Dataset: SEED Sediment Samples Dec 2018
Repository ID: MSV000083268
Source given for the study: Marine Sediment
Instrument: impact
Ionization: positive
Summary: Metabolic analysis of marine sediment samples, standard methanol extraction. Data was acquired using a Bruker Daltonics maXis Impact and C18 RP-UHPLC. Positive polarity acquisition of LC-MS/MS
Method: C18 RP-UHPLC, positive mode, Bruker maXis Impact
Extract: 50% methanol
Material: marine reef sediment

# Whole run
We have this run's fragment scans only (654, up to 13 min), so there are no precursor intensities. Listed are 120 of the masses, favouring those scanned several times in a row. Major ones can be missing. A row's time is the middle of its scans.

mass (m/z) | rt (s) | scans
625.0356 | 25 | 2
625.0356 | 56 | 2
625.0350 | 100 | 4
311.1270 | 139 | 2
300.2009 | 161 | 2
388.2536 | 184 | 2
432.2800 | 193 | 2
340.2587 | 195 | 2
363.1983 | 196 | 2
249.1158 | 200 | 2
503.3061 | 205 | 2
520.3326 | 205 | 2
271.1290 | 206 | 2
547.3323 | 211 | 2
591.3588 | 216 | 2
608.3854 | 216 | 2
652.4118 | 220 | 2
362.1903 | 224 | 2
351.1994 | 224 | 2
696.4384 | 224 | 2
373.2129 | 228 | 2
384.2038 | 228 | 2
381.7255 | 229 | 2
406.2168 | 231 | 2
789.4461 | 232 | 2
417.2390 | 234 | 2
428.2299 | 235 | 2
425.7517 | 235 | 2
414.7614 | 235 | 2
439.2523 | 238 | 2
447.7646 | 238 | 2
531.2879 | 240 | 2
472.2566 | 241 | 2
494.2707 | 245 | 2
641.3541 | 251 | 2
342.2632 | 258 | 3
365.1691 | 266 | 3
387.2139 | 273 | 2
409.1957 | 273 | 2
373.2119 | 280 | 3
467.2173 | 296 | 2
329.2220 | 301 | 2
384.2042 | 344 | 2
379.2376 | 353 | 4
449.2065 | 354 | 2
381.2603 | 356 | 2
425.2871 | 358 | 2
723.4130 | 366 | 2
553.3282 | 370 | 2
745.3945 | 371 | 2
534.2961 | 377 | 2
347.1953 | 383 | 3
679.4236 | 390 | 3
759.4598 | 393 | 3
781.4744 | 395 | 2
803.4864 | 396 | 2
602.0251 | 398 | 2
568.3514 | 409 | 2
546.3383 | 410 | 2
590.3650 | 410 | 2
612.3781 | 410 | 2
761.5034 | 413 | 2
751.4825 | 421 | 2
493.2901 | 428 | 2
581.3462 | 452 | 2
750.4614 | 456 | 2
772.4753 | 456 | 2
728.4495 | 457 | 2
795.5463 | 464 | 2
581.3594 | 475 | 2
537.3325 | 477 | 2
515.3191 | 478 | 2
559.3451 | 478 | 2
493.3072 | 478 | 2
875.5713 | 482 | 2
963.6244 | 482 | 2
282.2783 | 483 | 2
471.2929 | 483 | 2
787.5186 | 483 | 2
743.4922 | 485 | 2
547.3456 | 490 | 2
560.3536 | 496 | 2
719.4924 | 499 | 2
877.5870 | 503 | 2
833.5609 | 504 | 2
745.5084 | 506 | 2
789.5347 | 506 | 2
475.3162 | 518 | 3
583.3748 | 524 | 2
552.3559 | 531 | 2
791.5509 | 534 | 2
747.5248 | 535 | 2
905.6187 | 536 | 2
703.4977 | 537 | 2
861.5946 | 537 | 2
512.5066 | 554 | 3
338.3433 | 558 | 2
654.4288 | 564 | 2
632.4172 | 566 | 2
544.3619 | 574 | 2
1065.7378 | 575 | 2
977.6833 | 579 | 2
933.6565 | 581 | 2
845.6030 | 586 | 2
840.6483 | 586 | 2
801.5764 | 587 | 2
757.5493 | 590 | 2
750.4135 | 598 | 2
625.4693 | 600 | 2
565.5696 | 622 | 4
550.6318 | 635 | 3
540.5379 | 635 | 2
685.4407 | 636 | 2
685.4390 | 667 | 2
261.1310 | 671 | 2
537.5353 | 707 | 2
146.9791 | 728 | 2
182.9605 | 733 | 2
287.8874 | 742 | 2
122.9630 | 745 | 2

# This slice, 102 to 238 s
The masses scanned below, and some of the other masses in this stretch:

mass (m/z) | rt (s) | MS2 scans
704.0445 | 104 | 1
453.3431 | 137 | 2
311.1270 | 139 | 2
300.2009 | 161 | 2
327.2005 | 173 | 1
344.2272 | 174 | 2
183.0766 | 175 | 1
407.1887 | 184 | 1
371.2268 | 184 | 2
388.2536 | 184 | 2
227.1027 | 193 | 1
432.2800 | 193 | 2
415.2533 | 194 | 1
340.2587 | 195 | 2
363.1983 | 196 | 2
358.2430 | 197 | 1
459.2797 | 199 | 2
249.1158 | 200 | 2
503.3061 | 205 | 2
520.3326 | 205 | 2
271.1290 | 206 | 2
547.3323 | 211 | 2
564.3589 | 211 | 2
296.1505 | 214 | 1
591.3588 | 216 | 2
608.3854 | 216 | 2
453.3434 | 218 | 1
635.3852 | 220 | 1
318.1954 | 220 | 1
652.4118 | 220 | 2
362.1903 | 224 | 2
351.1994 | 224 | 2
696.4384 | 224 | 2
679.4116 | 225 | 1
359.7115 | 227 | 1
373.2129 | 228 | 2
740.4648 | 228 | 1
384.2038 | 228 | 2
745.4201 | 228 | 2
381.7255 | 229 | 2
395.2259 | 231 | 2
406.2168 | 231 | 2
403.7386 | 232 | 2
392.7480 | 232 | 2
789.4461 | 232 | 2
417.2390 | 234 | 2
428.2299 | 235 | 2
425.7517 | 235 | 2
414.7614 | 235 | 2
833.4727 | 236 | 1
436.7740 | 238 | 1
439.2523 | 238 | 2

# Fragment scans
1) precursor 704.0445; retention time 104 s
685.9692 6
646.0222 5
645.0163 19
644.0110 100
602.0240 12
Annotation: C19H22ClF3N3O20+ fits the precursor's mass; [M+H]+ of C19H21ClF3N3O20. Structure not assigned.
Peak assignments:
- 644.0110: C18H18ClF3NO19+ (loss of CH4N2O)
- 602.0240: C19H15F3NO18+

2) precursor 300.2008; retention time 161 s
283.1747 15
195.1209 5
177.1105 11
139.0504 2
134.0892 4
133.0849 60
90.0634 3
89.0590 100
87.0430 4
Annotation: [M+NH4]+ of C12H26O7, probably Hexaethylene glycol, OCCOCCOCCOCCOCCOCCO. This scan alone may not settle the call. (p = 0.80).
Peak assignments:
- 283.1747: C12H27O7+ (loss of NH3)
- 133.0849: C6H13O3+ (piece *CCOCCOCCO)
- 89.0590: C4H9O2+ (piece *CCOCCO)
- 87.0430: C4H7O2+
Chance of each structure for C12H26O7 [M+NH4]+:
- Hexaethylene glycol, OCCOCCOCCOCCOCCOCCO: 0.80
- other: 0.20

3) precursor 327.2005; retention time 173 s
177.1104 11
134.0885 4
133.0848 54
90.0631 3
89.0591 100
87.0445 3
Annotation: [M+H]+ of C14H30O8, probably heptaethylene glycol, OCCOCCOCCOCCOCCOCCOCCO. (p = 0.88). Class: Organooxygen compounds. This scan alone may not settle the call.
Peak assignments:
- 133.0848: C6H13O3+ (piece *CCOCCOCCO)
- 89.0591: C4H9O2+ (piece *CCOCCO)
Chance of each structure for C14H30O8 [M+H]+:
- heptaethylene glycol, OCCOCCOCCOCCOCCOCCOCCO: 0.88
- other: 0.12

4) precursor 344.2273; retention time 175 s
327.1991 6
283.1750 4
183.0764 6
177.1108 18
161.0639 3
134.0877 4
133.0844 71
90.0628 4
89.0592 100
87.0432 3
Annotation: Comes out with scan 3, and together they fit one molecule, C14H30O8, as [M+H]+ there and [M+NH4]+ here. Tentatively heptaethylene glycol, OCCOCCOCCOCCOCCOCCOCCO (C14H30O8, [M+NH4]+). This ion alone may not settle the call. (p = 0.51).
Peak assignments:
- 283.1750: C12H27O7+ (loss of C2H7NO)
- 89.0592: C4H9O2+

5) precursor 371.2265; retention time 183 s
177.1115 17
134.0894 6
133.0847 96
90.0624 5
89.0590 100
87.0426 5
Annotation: Tentative composition C16H35O9+. This ion alone may not settle the call. (p = 0.69).
Peak assignments:
- 177.1115: C8H17O4+
- 89.0590: C4H9O2+

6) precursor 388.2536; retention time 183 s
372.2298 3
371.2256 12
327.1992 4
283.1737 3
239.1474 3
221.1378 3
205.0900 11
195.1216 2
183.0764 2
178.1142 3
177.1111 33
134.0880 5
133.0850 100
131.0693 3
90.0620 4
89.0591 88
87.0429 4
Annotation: [M+NH4]+ of C16H34O9, probably Octaethylene glycol, OCCOCCOCCOCCOCCOCCOCCOCCO. (p = 0.89). Class: Organooxygen compounds.
Peak assignments:
- 177.1111: C8H17O4+ (piece *CCOCCOCCOCCO)
- 133.0850: C6H13O3+ (piece *CCOCCOCCO)
- 89.0591: C4H9O2+ (piece *CCOCCO)
Chance of each structure for C16H34O9 [M+NH4]+:
- Octaethylene glycol, OCCOCCOCCOCCOCCOCCOCCOCCO: 0.89
- other: 0.11

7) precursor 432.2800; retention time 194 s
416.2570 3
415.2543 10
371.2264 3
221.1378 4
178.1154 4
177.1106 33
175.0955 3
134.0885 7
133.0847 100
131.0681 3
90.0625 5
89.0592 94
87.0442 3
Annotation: Tentative composition C18H42NO10+. This scan alone may not settle the call.

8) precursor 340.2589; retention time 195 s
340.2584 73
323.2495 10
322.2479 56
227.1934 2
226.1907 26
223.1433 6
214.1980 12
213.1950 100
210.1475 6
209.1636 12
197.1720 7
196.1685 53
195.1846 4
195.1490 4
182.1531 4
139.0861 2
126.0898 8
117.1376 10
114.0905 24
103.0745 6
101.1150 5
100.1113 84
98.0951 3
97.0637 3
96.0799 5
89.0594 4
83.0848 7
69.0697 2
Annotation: C18H34N3O3+; most likely C18H33N3O3 as [M+H]+. No structure assigned. (p = 0.89).
Peak assignments:
- 340.2584: C18H34N3O3+ precursor
- 322.2479: C18H32N3O2+ (loss of H2O)
- 226.1907: C12H24N3O+
- 223.1433: C12H19N2O2+
- 213.1950: C12H25N2O+
- 209.1636: C12H21N2O+
- 196.1685: C12H22NO+
- 195.1846: C12H23N2+
- 195.1490: C11H19N2O+
- 182.1531: C11H20NO+
- 117.1376: C6H17N2+
- 114.0905: C6H12NO+
- 103.0745: C5H11O2+
- 100.1113: C6H14N+
- 96.0799: C6H10N+
- 83.0848: C6H11+
Chance of each structure for C18H33N3O3 [M+H]+:
- O=C1CCCCCNC(=O)CCCCC(=O)NCCCCCCN1 (in silico): 0.17
- O=C1CCCCCNC(=O)CCCCCNC(=O)CCCCCN1: 0.12
- other: 0.71

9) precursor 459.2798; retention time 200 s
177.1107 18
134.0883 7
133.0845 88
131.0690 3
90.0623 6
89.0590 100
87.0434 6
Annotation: Composition C20H43O11+; not identified further. This ion alone may not settle the call.

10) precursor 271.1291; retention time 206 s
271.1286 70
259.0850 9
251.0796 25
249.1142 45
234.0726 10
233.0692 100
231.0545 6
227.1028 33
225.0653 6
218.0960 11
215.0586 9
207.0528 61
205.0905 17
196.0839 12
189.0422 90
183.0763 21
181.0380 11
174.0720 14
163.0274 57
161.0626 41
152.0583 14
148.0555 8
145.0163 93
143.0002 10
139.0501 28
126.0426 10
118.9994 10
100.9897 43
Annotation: Reads as calcium adduct ion (CaC9H24N2O3Na+). (p = 0.55)

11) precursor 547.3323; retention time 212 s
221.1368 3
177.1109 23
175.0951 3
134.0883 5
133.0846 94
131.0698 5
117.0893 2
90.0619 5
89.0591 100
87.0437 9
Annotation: Tentative composition C24H51O13+. This ion alone may not settle the call.

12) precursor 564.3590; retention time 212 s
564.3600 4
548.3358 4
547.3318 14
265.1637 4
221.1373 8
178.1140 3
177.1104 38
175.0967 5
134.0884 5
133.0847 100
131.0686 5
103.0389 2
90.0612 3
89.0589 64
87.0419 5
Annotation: Tentative composition C24H54NO13+. This scan alone may not settle the call.

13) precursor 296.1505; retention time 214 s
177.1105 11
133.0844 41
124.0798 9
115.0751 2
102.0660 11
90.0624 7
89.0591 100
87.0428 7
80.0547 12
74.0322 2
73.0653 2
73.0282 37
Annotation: Small ions: 102.0660 C3H8N3O+, 89.0591 C4H9O2+, 73.0282 C3H5O2+.

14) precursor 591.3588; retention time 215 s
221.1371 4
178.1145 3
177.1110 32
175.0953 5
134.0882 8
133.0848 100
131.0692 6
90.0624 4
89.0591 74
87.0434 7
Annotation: Tentative composition C26H55O14+. This ion alone may not settle the call. (p = 0.88).
Peak assignments:
- 221.1371: C10H21O5+
- 177.1110: C8H17O4+
- 175.0953: C8H15O4+
- 133.0848: C6H13O3+
- 131.0692: C6H11O3+
- 89.0591: C4H9O2+
- 87.0434: C4H7O2+

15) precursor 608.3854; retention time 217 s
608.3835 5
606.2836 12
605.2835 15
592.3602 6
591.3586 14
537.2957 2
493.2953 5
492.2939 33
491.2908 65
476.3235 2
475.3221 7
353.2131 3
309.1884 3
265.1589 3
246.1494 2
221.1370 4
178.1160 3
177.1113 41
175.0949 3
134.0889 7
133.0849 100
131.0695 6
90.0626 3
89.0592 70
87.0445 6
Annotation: Tentatively HO-PEG13-OH, OCCOCCOCCOCCOCCOCCOCCOCCOCCOCCOCCOCCOCCO (C26H54O14, [M+NH4]+). (p = 0.65). Class: Organooxygen compounds.
Peak assignments:
- 608.3835: C26H58NO14+ precursor
- 591.3586: C26H55O14+ (loss of NH3)
- 177.1113: C8H17O4+
- 133.0849: C6H13O3+
- 131.0695: C6H11O3+
- 89.0592: C4H9O2+
- 87.0445: C4H7O2+
Chance of each structure for C26H54O14 [M+NH4]+:
- HO-PEG13-OH, OCCOCCOCCOCCOCCOCCOCCOCCOCCOCCOCCOCCOCCO: 0.65
- other: 0.35

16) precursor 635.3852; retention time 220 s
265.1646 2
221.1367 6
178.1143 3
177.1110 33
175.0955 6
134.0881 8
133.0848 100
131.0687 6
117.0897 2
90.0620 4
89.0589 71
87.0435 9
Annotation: Composition C28H59O15+; not identified further. This ion alone may not settle the call. (p = 0.95).
Peak assignments:
- 177.1110: C8H17O4+
- 175.0955: C8H15O4+
- 133.0848: C6H13O3+
- 89.0589: C4H9O2+
- 87.0435: C4H7O2+

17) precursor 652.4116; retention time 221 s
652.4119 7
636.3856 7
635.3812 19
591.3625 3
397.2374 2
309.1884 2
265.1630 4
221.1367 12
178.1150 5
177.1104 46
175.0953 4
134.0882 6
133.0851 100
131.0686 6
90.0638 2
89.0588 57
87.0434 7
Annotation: [M+NH4]+ of C28H58O15, probably HO-PEG14-OH, OCCOCCOCCOCCOCCOCCOCCOCCOCCOCCOCCOCCOCCOCCO. (p = 0.72). Class: Organooxygen compounds. This scan alone may not settle the call.
Peak assignments:
- 652.4119: C28H62NO15+ precursor
- 133.0851: C6H13O3+ (piece *CCOCCOCCO)
- 89.0588: C4H9O2+ (piece *CCOCCO)
- 87.0434: C4H7O2+
Chance of each structure for C28H58O15 [M+NH4]+:
- HO-PEG14-OH, OCCOCCOCCOCCOCCOCCOCCOCCOCCOCCOCCOCCOCCOCCO: 0.72
- other: 0.28

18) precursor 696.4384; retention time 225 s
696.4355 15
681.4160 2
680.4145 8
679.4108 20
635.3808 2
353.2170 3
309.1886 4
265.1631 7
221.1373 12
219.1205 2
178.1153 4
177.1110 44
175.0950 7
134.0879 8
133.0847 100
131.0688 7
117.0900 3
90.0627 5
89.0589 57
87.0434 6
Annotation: Composition C30H66NO16+; not identified further. (p = 0.95). Class: Organooxygen compounds. This scan alone may not settle the call.
Peak assignments:
- 696.4355: C30H66NO16+ precursor
- 679.4108: C30H63O16+ (loss of NH3)
- 221.1373: C10H21O5+
- 177.1110: C8H17O4+
- 89.0589: C4H9O2+
- 87.0434: C4H7O2+

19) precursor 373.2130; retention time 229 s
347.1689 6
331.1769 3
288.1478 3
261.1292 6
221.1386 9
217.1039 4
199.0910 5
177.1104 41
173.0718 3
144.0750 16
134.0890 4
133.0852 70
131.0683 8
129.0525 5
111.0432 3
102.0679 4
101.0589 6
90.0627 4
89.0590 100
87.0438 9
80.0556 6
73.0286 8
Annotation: Reads as magnesium adduct ion (MgC17H35NO4S+). (p = 0.54)

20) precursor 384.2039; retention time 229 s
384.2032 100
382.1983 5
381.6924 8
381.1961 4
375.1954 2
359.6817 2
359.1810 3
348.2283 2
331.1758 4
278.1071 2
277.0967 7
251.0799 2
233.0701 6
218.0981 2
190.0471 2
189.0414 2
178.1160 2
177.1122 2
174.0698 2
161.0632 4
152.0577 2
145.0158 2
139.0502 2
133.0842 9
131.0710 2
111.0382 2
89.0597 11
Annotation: Small ions: 139.0502 C6H7N2O2+, 89.0597 C4H9O2+.

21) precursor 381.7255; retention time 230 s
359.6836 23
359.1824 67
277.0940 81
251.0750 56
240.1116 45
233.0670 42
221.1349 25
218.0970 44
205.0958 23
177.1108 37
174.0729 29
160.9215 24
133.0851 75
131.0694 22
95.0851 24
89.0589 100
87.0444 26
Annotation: Small ions: 95.0851 C7H11+, 87.0444 C4H7O2+.

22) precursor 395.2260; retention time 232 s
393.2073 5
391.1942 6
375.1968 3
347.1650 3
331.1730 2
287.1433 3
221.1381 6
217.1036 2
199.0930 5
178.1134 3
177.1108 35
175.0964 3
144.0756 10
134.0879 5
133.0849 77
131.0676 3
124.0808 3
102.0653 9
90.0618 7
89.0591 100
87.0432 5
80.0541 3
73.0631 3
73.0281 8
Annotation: Reads as magnesium adduct ion (MgC18H33N3O5+). (p = 0.52)

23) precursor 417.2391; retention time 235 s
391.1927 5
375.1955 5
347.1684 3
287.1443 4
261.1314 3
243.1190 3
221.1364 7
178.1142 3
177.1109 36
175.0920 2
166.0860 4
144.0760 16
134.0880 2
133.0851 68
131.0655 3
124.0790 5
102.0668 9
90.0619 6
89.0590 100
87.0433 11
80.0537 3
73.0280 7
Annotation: Reads as magnesium adduct ion (MgC13H37N4O9+). (p = 0.59)

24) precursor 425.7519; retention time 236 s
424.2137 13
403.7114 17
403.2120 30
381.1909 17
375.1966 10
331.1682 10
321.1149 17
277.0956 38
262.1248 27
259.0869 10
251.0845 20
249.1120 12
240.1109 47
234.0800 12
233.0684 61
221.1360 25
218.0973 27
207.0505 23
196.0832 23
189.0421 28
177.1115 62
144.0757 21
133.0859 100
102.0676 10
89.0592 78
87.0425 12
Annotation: Small ions: 133.0859 C6H13O3+, 89.0592 C4H9O2+.

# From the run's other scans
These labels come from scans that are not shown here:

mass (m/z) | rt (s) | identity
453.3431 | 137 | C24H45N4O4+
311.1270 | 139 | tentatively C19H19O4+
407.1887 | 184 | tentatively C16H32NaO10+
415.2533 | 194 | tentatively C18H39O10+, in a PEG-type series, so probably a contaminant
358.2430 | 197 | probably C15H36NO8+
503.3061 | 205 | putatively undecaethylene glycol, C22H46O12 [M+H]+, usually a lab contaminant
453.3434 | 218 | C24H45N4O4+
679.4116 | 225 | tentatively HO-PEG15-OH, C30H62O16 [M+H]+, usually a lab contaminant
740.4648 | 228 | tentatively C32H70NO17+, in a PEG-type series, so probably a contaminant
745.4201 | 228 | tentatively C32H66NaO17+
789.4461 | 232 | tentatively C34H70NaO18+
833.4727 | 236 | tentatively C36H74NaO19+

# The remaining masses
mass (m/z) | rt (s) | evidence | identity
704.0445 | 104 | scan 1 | probably C19H21ClF3N3O20 [M+H]+
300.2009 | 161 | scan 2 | likely Hexaethylene glycol, C12H26O7 [M+NH4]+, usually a lab contaminant
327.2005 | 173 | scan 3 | likely heptaethylene glycol, C14H30O8 [M+H]+, usually a lab contaminant
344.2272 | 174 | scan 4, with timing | probably [M+NH4]+ of the molecule that gives 327.2005 (likely heptaethylene glycol), usually a lab contaminant
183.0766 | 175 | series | probably a PEG-type polymer or detergent, in a series 44.026 Da apart in neutral mass
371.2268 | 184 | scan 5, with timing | probably [M+H]+ of the molecule that gives 388.2536 (likely Octaethylene glycol), usually a lab contaminant
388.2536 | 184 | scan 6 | likely Octaethylene glycol, C16H34O9 [M+NH4]+, usually a lab contaminant
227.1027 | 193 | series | probably a PEG-type polymer or detergent, in a series 44.026 Da apart in neutral mass
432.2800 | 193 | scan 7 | tentatively C18H42NO10+
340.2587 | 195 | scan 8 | probably C18H33N3O3 [M+H]+
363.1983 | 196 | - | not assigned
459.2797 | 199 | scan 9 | probably C20H43O11+, in a PEG-type series, so probably a contaminant
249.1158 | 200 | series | probably a PEG-type polymer or detergent, in a series 44.026 Da apart in neutral mass
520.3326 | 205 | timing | probably [M+NH4]+ of the molecule that gives 503.3061 (putatively undecaethylene glycol), usually a lab contaminant
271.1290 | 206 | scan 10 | probably a calcium adduct ion, in a PEG-type series, so probably a contaminant
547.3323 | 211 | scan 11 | tentatively C24H51O13+, in a PEG-type series, so probably a contaminant
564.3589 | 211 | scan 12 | tentatively C24H54NO13+, in a PEG-type series, so probably a contaminant
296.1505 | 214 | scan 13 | not assigned
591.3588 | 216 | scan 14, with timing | probably [M+H]+ of the molecule that gives 608.3854 (tentatively HO-PEG13-OH), usually a lab contaminant
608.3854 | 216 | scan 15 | tentatively HO-PEG13-OH, C26H54O14 [M+NH4]+, usually a lab contaminant
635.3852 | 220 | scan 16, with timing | probably [M+H]+ of the molecule that gives 652.4118 (likely HO-PEG14-OH), usually a lab contaminant
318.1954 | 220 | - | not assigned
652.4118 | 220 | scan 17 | likely HO-PEG14-OH, C28H58O15 [M+NH4]+, usually a lab contaminant
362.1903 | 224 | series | probably a PEG-type polymer or detergent, in a series 44.026 Da apart in neutral mass
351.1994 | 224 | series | probably a PEG-type polymer or detergent, in a series 44.026 Da apart in neutral mass
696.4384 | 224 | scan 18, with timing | probably [M+NH4]+ of the molecule that gives 679.4116 (tentatively HO-PEG15-OH), usually a lab contaminant
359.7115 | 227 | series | probably a PEG-type polymer or detergent, in a series 44.026 Da apart in neutral mass
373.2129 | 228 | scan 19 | probably a magnesium adduct ion, in a PEG-type series, so probably a contaminant
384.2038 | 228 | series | probably a PEG-type polymer or detergent, in a series 44.026 Da apart in neutral mass
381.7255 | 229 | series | probably a PEG-type polymer or detergent, in a series 44.026 Da apart in neutral mass
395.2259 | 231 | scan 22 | probably a magnesium adduct ion, in a PEG-type series, so probably a contaminant
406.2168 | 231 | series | probably a PEG-type polymer or detergent, in a series 44.026 Da apart in neutral mass
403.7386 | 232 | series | probably a PEG-type polymer or detergent, in a series 44.026 Da apart in neutral mass
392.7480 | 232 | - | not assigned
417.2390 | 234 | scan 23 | probably a magnesium adduct ion, in a PEG-type series, so probably a contaminant
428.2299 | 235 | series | probably a PEG-type polymer or detergent, in a series 44.026 Da apart in neutral mass
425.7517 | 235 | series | probably a PEG-type polymer or detergent, in a series 44.026 Da apart in neutral mass
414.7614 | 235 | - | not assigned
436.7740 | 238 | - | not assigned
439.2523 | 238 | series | probably a PEG-type polymer or detergent, in a series 44.026 Da apart in neutral mass

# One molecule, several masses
- At 173 s, 2 masses probably come from one molecule, likely heptaethylene glycol (C14H30O8), usually a lab contaminant: 327.2005 [M+H]+ and 344.2272 [M+NH4]+.
- At 184 s, 2 masses probably come from one molecule, likely Octaethylene glycol (C16H34O9), usually a lab contaminant: 388.2536 [M+NH4]+ and 371.2268 [M+H]+.
- At 205 s, 2 masses probably come from one molecule, putatively undecaethylene glycol (C22H46O12), usually a lab contaminant: 503.3061 [M+H]+ and 520.3326 [M+NH4]+.
- At 216 s, 2 masses probably come from one molecule, tentatively HO-PEG13-OH (C26H54O14), usually a lab contaminant: 608.3854 [M+NH4]+ and 591.3588 [M+H]+.
- At 220 s, 2 masses probably come from one molecule, likely HO-PEG14-OH (C28H58O15), usually a lab contaminant: 652.4118 [M+NH4]+ and 635.3852 [M+H]+.
- At 225 s, 2 masses probably come from one molecule, tentatively HO-PEG15-OH (C30H62O16), usually a lab contaminant: 679.4116 [M+H]+ and 696.4384 [M+NH4]+.